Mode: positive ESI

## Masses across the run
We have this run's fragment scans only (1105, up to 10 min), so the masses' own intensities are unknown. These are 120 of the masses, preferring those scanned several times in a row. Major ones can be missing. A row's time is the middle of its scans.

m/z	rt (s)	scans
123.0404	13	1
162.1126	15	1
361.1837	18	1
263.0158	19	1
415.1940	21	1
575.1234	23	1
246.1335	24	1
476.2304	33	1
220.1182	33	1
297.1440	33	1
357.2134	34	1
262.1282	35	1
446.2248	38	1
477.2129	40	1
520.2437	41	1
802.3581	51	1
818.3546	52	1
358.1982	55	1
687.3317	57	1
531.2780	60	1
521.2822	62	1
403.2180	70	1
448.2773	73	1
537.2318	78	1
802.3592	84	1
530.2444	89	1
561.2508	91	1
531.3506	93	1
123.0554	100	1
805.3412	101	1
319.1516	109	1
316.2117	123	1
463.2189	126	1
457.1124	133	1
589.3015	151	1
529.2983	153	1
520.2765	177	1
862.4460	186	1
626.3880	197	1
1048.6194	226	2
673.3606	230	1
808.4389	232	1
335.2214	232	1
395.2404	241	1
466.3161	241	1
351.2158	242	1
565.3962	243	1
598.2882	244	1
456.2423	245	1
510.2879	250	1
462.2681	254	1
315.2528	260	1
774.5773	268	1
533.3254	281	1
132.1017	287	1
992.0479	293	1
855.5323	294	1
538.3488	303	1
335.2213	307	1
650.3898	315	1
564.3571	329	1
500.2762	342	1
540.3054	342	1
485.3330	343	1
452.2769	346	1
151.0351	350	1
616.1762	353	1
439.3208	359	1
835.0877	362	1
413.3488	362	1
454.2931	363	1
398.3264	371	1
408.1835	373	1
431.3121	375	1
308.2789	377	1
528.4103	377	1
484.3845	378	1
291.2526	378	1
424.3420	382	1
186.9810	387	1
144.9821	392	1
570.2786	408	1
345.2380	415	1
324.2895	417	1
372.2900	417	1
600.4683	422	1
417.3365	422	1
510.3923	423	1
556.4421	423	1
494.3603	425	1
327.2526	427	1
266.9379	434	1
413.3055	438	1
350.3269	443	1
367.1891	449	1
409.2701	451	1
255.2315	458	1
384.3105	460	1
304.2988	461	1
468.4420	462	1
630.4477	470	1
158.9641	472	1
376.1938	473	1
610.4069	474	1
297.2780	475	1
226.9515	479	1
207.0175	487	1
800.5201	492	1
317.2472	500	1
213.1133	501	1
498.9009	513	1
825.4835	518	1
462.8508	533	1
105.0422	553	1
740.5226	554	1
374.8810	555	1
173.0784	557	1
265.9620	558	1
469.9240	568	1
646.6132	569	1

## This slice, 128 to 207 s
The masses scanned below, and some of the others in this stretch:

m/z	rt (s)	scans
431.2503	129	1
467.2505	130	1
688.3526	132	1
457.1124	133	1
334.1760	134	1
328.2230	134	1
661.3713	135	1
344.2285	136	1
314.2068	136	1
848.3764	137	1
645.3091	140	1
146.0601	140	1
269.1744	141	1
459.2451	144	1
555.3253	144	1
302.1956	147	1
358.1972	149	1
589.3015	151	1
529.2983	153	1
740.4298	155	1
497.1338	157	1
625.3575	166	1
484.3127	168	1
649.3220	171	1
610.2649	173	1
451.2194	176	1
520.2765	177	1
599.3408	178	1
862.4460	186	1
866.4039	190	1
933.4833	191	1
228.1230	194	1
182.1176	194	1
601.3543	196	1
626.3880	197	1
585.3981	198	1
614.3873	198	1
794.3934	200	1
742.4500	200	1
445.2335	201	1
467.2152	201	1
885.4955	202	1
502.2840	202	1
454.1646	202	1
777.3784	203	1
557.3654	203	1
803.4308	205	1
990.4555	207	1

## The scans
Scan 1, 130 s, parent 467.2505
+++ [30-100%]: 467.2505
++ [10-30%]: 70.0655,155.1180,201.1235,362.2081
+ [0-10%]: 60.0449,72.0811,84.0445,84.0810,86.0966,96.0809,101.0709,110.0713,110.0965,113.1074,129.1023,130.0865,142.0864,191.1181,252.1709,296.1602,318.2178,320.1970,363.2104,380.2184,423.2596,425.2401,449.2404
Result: Best ion formula, uncertain: C22H35N4O7+. This scan alone may not settle the call. (p = 0.71).
Fragment ions:
  467.2505 precursor
  449.2404 C22H33N4O6+ loss of H2O
  425.2401 C20H33N4O6+ loss of C2H2O
  423.2596 C21H35N4O5+ loss of CO2
  380.2184 C19H30N3O5+ loss of C3H5NO2
  362.2081 C19H28N3O4+ loss of C3H7NO3
  320.1970 C17H26N3O3+ loss of C5H9NO4
  318.2178 C18H28N3O2+ loss of C4H7NO5
  296.1602 C14H22N3O4+ loss of C8H13NO3
  252.1709 C13H22N3O2+
  201.1235 C9H17N2O3+
  191.1181 C11H15N2O+
  155.1180 C8H15N2O+
  142.0864 C7H12NO2+
  130.0865 C6H12NO2+
  129.1023 C6H13N2O+
  113.1074 C6H13N2+
  110.0965 C7H12N+
  110.0713 C5H8N3+
  101.0709 C4H9N2O+
  96.0809 C6H10N+
  86.0966 C5H12N+
  84.0810 C5H10N+
  84.0445 C4H6NO+
  72.0811 C4H10N+
  70.0655 C4H8N+
  60.0449 C2H6NO+

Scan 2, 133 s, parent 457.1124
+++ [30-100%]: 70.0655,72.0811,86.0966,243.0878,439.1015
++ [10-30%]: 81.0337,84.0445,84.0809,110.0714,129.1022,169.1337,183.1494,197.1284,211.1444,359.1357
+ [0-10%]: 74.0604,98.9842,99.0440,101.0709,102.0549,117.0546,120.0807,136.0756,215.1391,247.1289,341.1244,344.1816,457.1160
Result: [M+H]+ of C17H21N4O9P; best candidate, uncertain: flavin mononucleotide, Cc1cc2nc3c(O)nc(=O)nc-3n(CC(O)C(O)C(O)COP(=O)(O)O)c2cc1C. (p = 0.60). Class: Pteridines and derivatives.
Structure candidates for C17H21N4O9P [M+H]+, most likely first:
  flavin mononucleotide, Cc1cc2nc3c(O)nc(=O)nc-3n(CC(O)C(O)C(O)COP(=O)(O)O)c2cc1C 60%
  Cc1cc2nc3c(=O)[nH]c(=O)nc-3n(CC(O)C(OP(=O)(O)O)C(O)CO)c2cc1C 14%
  Cc1cc2nc3c(=O)[nH]c(=O)nc-3n(CC(O)C(O)C(CO)OP(=O)(O)O)c2cc1C 9%
  Cc1ccc2c(nc3c(=O)[nH]c(=O)nc-3n2CC(O)C(O)C(O)COP(=O)(O)O)c1C 6%
  Cc1cc2nc3c(=O)n(P(=O)(O)O)c(=O)nc-3n(CC(O)C(O)C(O)CO)c2cc1C 5%
  not listed 6%
Fragment ions:
  457.1160 precursor
  439.1015 C17H20N4O8P+ loss of H2O
  359.1357 C17H19N4O5+ loss of H3PO4
  243.0878 C12H11N4O2+
  211.1444 C11H19N2O2+
  197.1284 C10H17N2O2+
  169.1337 C9H17N2O+
  136.0756 C8H10NO+
  129.1022 C6H13N2O+
  120.0807 C8H10N+
  117.0546 C5H9O3+
  110.0714 C5H8N3+
  102.0549 C4H8NO2+
  101.0709 C4H9N2O+
  99.0440 C5H7O2+
  98.9842 H4O4P+
  86.0966 C5H12N+
  84.0809 C5H10N+
  84.0445 C4H6NO+
  81.0337 C5H5O+
  74.0604 C3H8NO+
  72.0811 C4H10N+
  70.0655 C4H8N+

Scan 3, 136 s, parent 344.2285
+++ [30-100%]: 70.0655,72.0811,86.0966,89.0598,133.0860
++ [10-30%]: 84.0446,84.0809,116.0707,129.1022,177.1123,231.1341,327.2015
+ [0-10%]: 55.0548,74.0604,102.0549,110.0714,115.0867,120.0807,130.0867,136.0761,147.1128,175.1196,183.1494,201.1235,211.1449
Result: Best ion formula, uncertain: C14H34NO8+. (p = 0.89). Class: Organooxygen compounds. This scan alone may not settle the call.
Fragment ions:
  327.2015 C14H31O8+ loss of NH3
  177.1123 C8H17O4+
  133.0860 C6H13O3+
  89.0598 C4H9O2+
  55.0548 C4H7+

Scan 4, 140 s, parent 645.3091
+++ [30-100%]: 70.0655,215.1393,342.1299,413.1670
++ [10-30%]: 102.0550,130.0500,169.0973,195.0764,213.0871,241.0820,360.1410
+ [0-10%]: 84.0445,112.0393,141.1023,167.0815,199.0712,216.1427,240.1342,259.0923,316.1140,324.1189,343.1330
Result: Likely formula C27H44N6O12 ([M+H]+, ion C27H45N6O12+). (p = 0.90). Class: Polypeptides.
Fragment ions:
  360.1410 C14H22N3O8+
  342.1299 C14H20N3O7+
  324.1189 C14H18N3O6+
  316.1140 C12H18N3O7+
  259.0923 C10H15N2O6+
  241.0820 C10H13N2O5+
  240.1342 C11H18N3O3+
  215.1393 C10H19N2O3+
  213.0871 C9H13N2O4+
  199.0712 C8H11N2O4+
  195.0764 C9H11N2O3+
  169.0973 C8H13N2O2+
  167.0815 C8H11N2O2+
  141.1023 C7H13N2O+
  130.0500 C5H8NO3+
  112.0393 C5H6NO2+
  102.0550 C4H8NO2+
  84.0445 C4H6NO+
  70.0655 C4H8N+

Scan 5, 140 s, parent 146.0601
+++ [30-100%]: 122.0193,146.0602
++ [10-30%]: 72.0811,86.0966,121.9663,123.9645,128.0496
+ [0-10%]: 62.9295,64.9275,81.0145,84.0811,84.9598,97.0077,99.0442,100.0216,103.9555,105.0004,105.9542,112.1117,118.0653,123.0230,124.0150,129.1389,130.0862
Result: Best ion formula, uncertain: C9H8NO+.

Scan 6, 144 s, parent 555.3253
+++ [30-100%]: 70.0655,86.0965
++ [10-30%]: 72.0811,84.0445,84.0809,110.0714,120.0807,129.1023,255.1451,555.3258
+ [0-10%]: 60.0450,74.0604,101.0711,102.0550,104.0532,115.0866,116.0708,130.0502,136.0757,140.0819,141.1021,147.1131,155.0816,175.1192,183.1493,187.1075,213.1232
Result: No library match. No confident formula. Fragments with one fitting formula: 155.0816 C7H11N2O2+, 136.0757 C8H10NO+, 129.1023 C6H13N2O+, 120.0807 C8H10N+, 116.0708 C5H10NO2+, 115.0866 C5H11N2O+, 110.0714 C5H8N3+, 102.0550 C4H8NO2+, 101.0711 C4H9N2O+, 86.0965 C5H12N+, 84.0809 C5H10N+, 84.0445 C4H6NO+, 74.0604 C3H8NO+, 72.0811 C4H10N+, 70.0655 C4H8N+. Often a marker: 86.0965 (leucine or isoleucine immonium), 84.0809 (lysine or pipecolate immonium), 84.0445 (glutamate or glutamine fragment); isomers are possible.

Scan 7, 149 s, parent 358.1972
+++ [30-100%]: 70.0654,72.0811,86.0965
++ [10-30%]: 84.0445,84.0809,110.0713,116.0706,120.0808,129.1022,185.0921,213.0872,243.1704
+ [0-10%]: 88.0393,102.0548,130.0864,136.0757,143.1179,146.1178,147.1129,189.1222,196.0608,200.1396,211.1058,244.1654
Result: Likely formula C16H27N3O6 ([M+H]+, ion C16H28N3O6+). (p = 0.89).
Fragment ions:
  244.1654 C11H22N3O3+ loss of C5H6O3
  243.1704 C12H23N2O3+ loss of C4H5NO3
  213.0872 C9H13N2O4+ loss of C7H15NO2
  200.1396 C9H18N3O2+ loss of C7H10O4
  196.0608 C9H10NO4+ loss of C7H18N2O2
  185.0921 C8H13N2O3+ loss of C8H15NO3
  147.1129 C6H15N2O2+
  146.1178 C7H16NO2+
  143.1179 C7H15N2O+
  136.0757 C8H10NO+
  130.0864 C6H12NO2+
  129.1022 C6H13N2O+
  120.0808 C8H10N+
  116.0706 C5H10NO2+
  110.0713 C5H8N3+
  102.0548 C4H8NO2+
  88.0393 C3H6NO2+
  86.0965 C5H12N+
  84.0809 C5H10N+
  84.0445 C4H6NO+
  72.0811 C4H10N+
  70.0654 C4H8N+

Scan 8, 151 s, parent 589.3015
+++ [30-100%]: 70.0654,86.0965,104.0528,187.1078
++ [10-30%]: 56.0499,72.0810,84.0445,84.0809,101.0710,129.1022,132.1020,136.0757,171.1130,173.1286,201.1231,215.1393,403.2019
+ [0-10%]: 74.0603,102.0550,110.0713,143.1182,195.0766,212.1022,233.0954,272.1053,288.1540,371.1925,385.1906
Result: Best ion formula, uncertain: C33H41N4O6+. This scan alone may not settle the call. (p = 0.63).
Fragment ions:
  403.2019 C25H27N2O3+ loss of C8H14N2O3
  385.1906 C25H25N2O2+
  371.1925 C16H27N4O6+
  233.0954 C17H13O+
  215.1393 C10H19N2O3+
  212.1022 C9H14N3O3+
  201.1231 C9H17N2O3+
  195.0766 C9H11N2O3+
  187.1078 C8H15N2O3+
  173.1286 C8H17N2O2+
  171.1130 C8H15N2O2+
  143.1182 C7H15N2O+
  136.0757 C8H10NO+
  132.1020 C6H14NO2+
  129.1022 C6H13N2O+
  110.0713 C5H8N3+
  102.0550 C4H8NO2+
  101.0710 C4H9N2O+
  86.0965 C5H12N+
  84.0809 C5H10N+
  84.0445 C4H6NO+
  74.0603 C3H8NO+
  72.0810 C4H10N+
  70.0654 C4H8N+
  56.0499 C3H6N+

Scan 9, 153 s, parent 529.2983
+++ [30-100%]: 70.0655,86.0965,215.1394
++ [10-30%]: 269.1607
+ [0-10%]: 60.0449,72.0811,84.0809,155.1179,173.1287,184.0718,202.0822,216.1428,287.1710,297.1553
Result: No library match. Formula candidates: C23H41N6O8+ 0.17. Fragments with one fitting formula: 155.1179 C8H15N2O+, 86.0965 C5H12N+, 72.0811 C4H10N+, 70.0655 C4H8N+. Often a marker: 70.0655 (proline immonium); isomers are possible.

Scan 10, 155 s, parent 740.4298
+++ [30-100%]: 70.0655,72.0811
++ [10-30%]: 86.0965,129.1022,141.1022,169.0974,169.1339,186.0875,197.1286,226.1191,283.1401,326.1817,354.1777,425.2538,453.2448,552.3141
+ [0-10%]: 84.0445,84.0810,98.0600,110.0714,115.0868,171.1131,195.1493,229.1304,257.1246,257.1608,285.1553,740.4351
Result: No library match. No confident formula. Fragments with one fitting formula: 171.1131 C8H15N2O2+, 169.1339 C9H17N2O+, 169.0974 C8H13N2O2+, 141.1022 C7H13N2O+, 129.1022 C6H13N2O+, 115.0868 C5H11N2O+, 110.0714 C5H8N3+, 98.0600 C5H8NO+, 86.0965 C5H12N+, 84.0810 C5H10N+, 84.0445 C4H6NO+, 72.0811 C4H10N+, 70.0655 C4H8N+. Often a marker: 86.0965 (leucine or isoleucine immonium), 70.0655 (proline immonium); isomers are possible.

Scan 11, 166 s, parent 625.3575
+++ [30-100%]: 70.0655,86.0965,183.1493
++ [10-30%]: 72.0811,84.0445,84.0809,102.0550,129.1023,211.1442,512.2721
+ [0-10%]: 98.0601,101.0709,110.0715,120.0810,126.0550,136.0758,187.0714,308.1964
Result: Likely formula C29H48N6O9 ([M+H]+, ion C29H49N6O9+). (p = 0.87). Class: Polypeptides.
Fragment ions:
  512.2721 C23H38N5O8+ loss of C6H11NO
  308.1964 C16H26N3O3+
  211.1442 C11H19N2O2+
  187.0714 C7H11N2O4+
  183.1493 C10H19N2O+
  136.0758 C8H10NO+
  129.1023 C6H13N2O+
  126.0550 C6H8NO2+
  120.0810 C8H10N+
  110.0715 C5H8N3+
  102.0550 C4H8NO2+
  101.0709 C4H9N2O+
  98.0601 C5H8NO+
  86.0965 C5H12N+
  84.0809 C5H10N+
  84.0445 C4H6NO+
  72.0811 C4H10N+
  70.0655 C4H8N+

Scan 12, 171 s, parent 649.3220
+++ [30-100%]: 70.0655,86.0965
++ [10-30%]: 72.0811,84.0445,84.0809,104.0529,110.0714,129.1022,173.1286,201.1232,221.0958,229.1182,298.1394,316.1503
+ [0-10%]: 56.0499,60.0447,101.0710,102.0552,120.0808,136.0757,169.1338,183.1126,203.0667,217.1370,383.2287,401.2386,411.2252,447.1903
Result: Likely formula C27H48N6O10S ([M+H]+, ion C27H49N6O10S+). This scan alone may not settle the call. (p = 0.92).
Fragment ions:
  447.1903 C18H31N4O7S+
  411.2252 C19H31N4O6+
  316.1503 C13H22N3O6+
  298.1394 C13H20N3O5+
  229.1182 C10H17N2O4+
  217.1370 C10H21N2OS+
  203.0667 C7H11N2O5+
  201.1232 C9H17N2O3+
  183.1126 C9H15N2O2+
  173.1286 C8H17N2O2+
  169.1338 C9H17N2O+
  136.0757 C8H10NO+
  129.1022 C6H13N2O+
  120.0808 C8H10N+
  110.0714 C5H8N3+
  104.0529 C4H10NS+
  102.0552 C4H8NO2+
  101.0710 C4H9N2O+
  86.0965 C5H12N+
  84.0809 C5H10N+
  84.0445 C4H6NO+
  72.0811 C4H10N+
  70.0655 C4H8N+
  60.0447 C2H6NO+
  56.0499 C3H6N+

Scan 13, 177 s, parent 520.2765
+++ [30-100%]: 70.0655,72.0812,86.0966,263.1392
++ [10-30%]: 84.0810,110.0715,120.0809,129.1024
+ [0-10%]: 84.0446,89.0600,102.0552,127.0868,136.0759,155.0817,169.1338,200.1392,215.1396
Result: Best ion formula, uncertain: C25H38N5O7+. The call may need more than this one scan. (p = 0.70).
Fragment ions:
  263.1392 C14H19N2O3+
  215.1396 C10H19N2O3+
  200.1392 C9H18N3O2+
  169.1338 C9H17N2O+
  155.0817 C7H11N2O2+
  136.0759 C8H10NO+
  129.1024 C6H13N2O+
  127.0868 C6H11N2O+
  120.0809 C8H10N+
  110.0715 C5H8N3+
  102.0552 C4H8NO2+
  86.0966 C5H12N+
  84.0810 C5H10N+
  84.0446 C4H6NO+
  72.0812 C4H10N+
  70.0655 C4H8N+

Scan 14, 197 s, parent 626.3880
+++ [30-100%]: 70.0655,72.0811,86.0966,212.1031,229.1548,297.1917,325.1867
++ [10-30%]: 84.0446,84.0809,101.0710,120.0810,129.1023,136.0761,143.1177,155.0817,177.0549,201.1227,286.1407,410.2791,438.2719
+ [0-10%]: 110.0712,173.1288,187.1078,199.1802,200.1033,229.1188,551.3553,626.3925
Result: Tentatively CCC(C)C(NC(=O)CNC(=O)C(CC(C)C)NC(=O)C1CCCN1)C(=O)NC(C(=O)NCC(=O)NCC(=O)O)C(C)CC or a related isomer (C29H51N7O8, [M+H]+). (p = 0.51). Class: Polypeptides.
Fragment ions:
  626.3925 precursor
  551.3553 C27H47N6O6+ loss of C2H5NO2
  438.2719 C21H36N5O5+ loss of C8H16N2O3
  410.2791 C22H38N2O5+•
  229.1548 C11H21N2O3+
  212.1031 C9H14N3O3+
  201.1227 C9H17N2O3+
  200.1033 C8H14N3O3+
  199.1802 C11H23N2O+
  187.1078 C8H15N2O3+
  177.0549 C10H9O3+
  173.1288 C8H17N2O2+
  155.0817 C7H11N2O2+
  143.1177 C7H15N2O+
  136.0761 C8H10NO+
  129.1023 C6H13N2O+
  120.0810 C8H10N+
  110.0712 C5H8N3+
  101.0710 C4H9N2O+
  86.0966 C5H12N+
  84.0809 C5H10N+
  84.0446 C4H6NO+
  72.0811 C4H10N+
  70.0655 C4H8N+

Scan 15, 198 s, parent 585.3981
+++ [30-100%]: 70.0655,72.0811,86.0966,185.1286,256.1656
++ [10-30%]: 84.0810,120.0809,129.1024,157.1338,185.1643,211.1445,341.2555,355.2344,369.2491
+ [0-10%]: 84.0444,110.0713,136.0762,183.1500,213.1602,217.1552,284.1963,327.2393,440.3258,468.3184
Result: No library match. Formula candidates: C28H53N6O7+ 0.10. Fragments with one fitting formula: 157.1338 C8H17N2O+, 129.1024 C6H13N2O+, 120.0809 C8H10N+, 110.0713 C5H8N3+, 86.0966 C5H12N+, 84.0810 C5H10N+, 84.0444 C4H6NO+, 72.0811 C4H10N+, 70.0655 C4H8N+. Often a marker: 86.0966 (leucine or isoleucine immonium), 70.0655 (proline immonium); isomers are possible.

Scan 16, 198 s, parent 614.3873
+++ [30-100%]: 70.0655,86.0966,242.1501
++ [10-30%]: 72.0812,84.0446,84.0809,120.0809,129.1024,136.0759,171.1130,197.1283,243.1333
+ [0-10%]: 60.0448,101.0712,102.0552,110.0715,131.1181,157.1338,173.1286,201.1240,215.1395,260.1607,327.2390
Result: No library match. No confident formula. Fragments with one fitting formula: 171.1130 C8H15N2O2+, 157.1338 C8H17N2O+, 136.0759 C8H10NO+, 129.1024 C6H13N2O+, 120.0809 C8H10N+, 110.0715 C5H8N3+, 102.0552 C4H8NO2+, 101.0712 C4H9N2O+, 86.0966 C5H12N+, 84.0809 C5H10N+, 84.0446 C4H6NO+, 72.0812 C4H10N+, 70.0655 C4H8N+. Often a marker: 86.0966 (leucine or isoleucine immonium), 70.0655 (proline immonium); isomers are possible.

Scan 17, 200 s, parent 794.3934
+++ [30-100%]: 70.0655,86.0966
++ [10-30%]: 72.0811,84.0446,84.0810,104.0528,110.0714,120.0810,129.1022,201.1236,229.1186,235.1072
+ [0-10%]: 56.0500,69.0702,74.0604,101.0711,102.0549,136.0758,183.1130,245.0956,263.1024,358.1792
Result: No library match. No confident formula. Fragments with one fitting formula: 136.0758 C8H10NO+, 129.1022 C6H13N2O+, 120.0810 C8H10N+, 110.0714 C5H8N3+, 101.0711 C4H9N2O+, 86.0966 C5H12N+, 84.0810 C5H10N+, 84.0446 C4H6NO+, 74.0604 C3H8NO+, 72.0811 C4H10N+, 70.0655 C4H8N+. Often a marker: 120.0810 (phenylalanine immonium), 86.0966 (leucine or isoleucine immonium), 70.0655 (proline immonium); isomers are possible.

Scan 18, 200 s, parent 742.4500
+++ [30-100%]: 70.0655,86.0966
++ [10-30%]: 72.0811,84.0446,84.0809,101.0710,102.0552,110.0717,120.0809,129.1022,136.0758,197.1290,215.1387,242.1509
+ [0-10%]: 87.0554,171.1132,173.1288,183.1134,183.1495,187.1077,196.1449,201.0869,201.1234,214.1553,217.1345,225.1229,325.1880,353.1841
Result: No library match. No confident formula. Fragments with one fitting formula: 173.1288 C8H17N2O2+, 171.1132 C8H15N2O2+, 136.0758 C8H10NO+, 129.1022 C6H13N2O+, 120.0809 C8H10N+, 102.0552 C4H8NO2+, 101.0710 C4H9N2O+, 87.0554 C3H7N2O+, 86.0966 C5H12N+, 84.0809 C5H10N+, 84.0446 C4H6NO+, 72.0811 C4H10N+, 70.0655 C4H8N+. Often a marker: 136.0758 (tyrosine immonium), 120.0809 (phenylalanine immonium), 86.0966 (leucine or isoleucine immonium); isomers are possible.

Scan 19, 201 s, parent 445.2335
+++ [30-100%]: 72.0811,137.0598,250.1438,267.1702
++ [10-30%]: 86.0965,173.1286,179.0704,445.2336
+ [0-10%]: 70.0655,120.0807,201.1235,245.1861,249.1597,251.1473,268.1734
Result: [M+H]+ of C24H32N2O6; best candidate, uncertain: JBIR-94, COc1cc(CCC(=O)NCCCCNC(=O)CCc2ccc(O)c(OC)c2)ccc1O. (p = 0.68). Class: Phenols.
Structure candidates for C24H32N2O6 [M+H]+, most likely first:
  JBIR-94, COc1cc(CCC(=O)NCCCCNC(=O)CCc2ccc(O)c(OC)c2)ccc1O 68%
  not listed 32%
Fragment ions:
  445.2336 precursor
  267.1702 C14H23N2O3+ loss of C10H10O3
  250.1438 C14H20NO3+ loss of C10H13NO3
  249.1597 C14H21N2O2+ loss of C10H12O4
  245.1861 C12H25N2O3+
  201.1235 C9H17N2O3+
  179.0704 C10H11O3+
  173.1286 C8H17N2O2+
  137.0598 C8H9O2+
  120.0807 C8H10N+
  86.0965 C5H12N+
  72.0811 C4H10N+
  70.0655 C4H8N+

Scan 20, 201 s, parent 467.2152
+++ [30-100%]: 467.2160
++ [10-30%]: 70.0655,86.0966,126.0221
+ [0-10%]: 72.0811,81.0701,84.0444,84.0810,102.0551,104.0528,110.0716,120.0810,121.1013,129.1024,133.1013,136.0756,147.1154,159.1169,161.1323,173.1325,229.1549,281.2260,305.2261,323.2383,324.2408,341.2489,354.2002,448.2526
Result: Elutes with scan 19, and together they fit one molecule, C24H32N2O6, as [M+H]+ there and [M+Na]+ here. [M+Na]+ of C24H32N2O6; best candidate, uncertain: JBIR-94, COc1cc(CCC(=O)NCCCCNC(=O)CCc2ccc(O)c(OC)c2)ccc1O. Another ion of the same compound would help confirm this. (p = 0.53).
Fragment ions:
  467.2160 precursor
  323.2383 C23H31O+ loss of CHN2NaO5
  305.2261 C23H29+ loss of CH3N2NaO6
  281.2260 C21H29+ loss of C3H3N2NaO6
  229.1549 C11H21N2O3+
  173.1325 C13H17+
  161.1323 C12H17+
  159.1169 C12H15+
  136.0756 C8H10NO+
  133.1013 C10H13+
  129.1024 C6H13N2O+
  121.1013 C9H13+
  120.0810 C8H10N+
  102.0551 C4H8NO2+
  86.0966 C5H12N+
  84.0810 C5H10N+
  84.0444 C4H6NO+
  81.0701 C6H9+
  72.0811 C4H10N+
  70.0655 C4H8N+

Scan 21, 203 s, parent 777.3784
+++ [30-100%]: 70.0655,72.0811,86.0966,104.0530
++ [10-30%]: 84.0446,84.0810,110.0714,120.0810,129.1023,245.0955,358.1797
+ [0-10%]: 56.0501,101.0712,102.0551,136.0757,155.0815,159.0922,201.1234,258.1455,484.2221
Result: Likely formula C32H56N8O12S ([M+H]+, ion C32H57N8O12S+). (p = 0.74).
Fragment ions:
  201.1234 C9H17N2O3+
  159.0922 C10H11N2+
  155.0815 C7H11N2O2+
  136.0757 C8H10NO+
  129.1023 C6H13N2O+
  120.0810 C8H10N+
  110.0714 C5H8N3+
  104.0530 C4H10NS+
  102.0551 C4H8NO2+
  101.0712 C4H9N2O+
  86.0966 C5H12N+
  84.0810 C5H10N+
  84.0446 C4H6NO+
  72.0811 C4H10N+
  70.0655 C4H8N+
  56.0501 C3H6N+

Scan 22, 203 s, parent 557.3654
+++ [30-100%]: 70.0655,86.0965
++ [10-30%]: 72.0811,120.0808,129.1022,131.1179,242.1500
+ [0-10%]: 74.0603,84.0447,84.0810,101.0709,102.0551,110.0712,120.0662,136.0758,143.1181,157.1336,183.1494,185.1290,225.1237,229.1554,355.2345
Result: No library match. Formula candidates: C26H49N6O7+ 0.24. Fragments with one fitting formula: 157.1336 C8H17N2O+, 143.1181 C7H15N2O+, 136.0758 C8H10NO+, 131.1179 C6H15N2O+, 129.1022 C6H13N2O+, 120.0808 C8H10N+, 110.0712 C5H8N3+, 86.0965 C5H12N+, 84.0810 C5H10N+, 84.0447 C4H6NO+, 72.0811 C4H10N+, 70.0655 C4H8N+. Often a marker: 120.0808 (phenylalanine immonium), 86.0965 (leucine or isoleucine immonium), 70.0655 (proline immonium); isomers are possible.

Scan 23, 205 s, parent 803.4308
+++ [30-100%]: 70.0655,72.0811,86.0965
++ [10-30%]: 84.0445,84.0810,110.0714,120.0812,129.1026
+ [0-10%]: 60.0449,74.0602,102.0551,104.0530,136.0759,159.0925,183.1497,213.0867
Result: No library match. No confident formula. Fragments with one fitting formula: 136.0759 C8H10NO+, 129.1026 C6H13N2O+, 120.0812 C8H10N+, 110.0714 C5H8N3+, 102.0551 C4H8NO2+, 86.0965 C5H12N+, 84.0810 C5H10N+, 84.0445 C4H6NO+, 74.0602 C3H8NO+, 72.0811 C4H10N+, 70.0655 C4H8N+, 60.0449 C2H6NO+. Often a marker: 110.0714 (histidine immonium), 86.0965 (leucine or isoleucine immonium), 84.0810 (lysine or pipecolate immonium); isomers are possible.

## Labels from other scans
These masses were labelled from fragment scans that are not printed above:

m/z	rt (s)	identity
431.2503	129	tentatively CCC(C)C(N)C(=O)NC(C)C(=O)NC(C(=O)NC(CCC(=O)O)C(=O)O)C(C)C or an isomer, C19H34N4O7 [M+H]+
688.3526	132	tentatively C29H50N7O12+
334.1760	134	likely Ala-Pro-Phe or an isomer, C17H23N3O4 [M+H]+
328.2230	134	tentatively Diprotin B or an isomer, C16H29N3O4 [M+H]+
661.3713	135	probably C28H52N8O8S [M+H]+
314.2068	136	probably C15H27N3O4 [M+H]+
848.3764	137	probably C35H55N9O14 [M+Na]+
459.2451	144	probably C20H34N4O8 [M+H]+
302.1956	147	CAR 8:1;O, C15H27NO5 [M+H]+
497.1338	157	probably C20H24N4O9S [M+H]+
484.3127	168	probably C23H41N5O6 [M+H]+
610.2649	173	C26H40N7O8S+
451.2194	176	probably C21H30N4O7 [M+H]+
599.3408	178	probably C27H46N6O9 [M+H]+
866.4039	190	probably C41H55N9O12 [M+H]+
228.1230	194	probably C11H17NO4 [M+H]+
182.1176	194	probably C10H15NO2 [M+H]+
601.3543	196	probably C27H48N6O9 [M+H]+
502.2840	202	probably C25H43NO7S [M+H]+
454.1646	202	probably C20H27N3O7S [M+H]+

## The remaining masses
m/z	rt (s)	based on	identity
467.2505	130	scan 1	tentatively C22H35N4O7+
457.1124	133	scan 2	tentatively flavin mononucleotide, C17H21N4O9P [M+H]+
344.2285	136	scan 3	tentatively C14H34NO8+
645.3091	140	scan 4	probably C27H44N6O12 [M+H]+
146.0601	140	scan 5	tentatively C9H8NO+
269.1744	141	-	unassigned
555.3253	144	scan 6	unassigned
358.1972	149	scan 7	probably C16H27N3O6 [M+H]+
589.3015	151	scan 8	tentatively C33H41N4O6+
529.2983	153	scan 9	unassigned
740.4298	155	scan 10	unassigned
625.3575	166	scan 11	probably C29H48N6O9 [M+H]+
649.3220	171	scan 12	probably C27H48N6O10S [M+H]+
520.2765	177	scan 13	tentatively C25H38N5O7+
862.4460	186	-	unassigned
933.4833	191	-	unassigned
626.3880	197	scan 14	tentatively CCC(C)C(NC(=O)CNC(=O)C(CC(C)C)NC(=O)C1CCCN1)C(=O)NC(C(=O)NCC(=O)NCC(=O)O)C(C)CC or an isomer, C29H51N7O8 [M+H]+
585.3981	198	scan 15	unassigned
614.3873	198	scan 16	unassigned
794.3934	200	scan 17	unassigned
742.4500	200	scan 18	unassigned
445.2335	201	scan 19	tentatively JBIR-94, C24H32N2O6 [M+H]+
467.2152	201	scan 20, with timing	probably [M+Na]+ of the molecule that gives 445.2335 (tentatively JBIR-94)
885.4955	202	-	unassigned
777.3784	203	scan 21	probably C32H56N8O12S [M+H]+
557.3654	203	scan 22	unassigned
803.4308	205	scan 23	unassigned
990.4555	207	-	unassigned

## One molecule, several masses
- At 201 s, 2 masses probably come from one molecule, tentatively JBIR-94 (C24H32N2O6): 445.2335 [M+H]+ and 467.2152 [M+Na]+.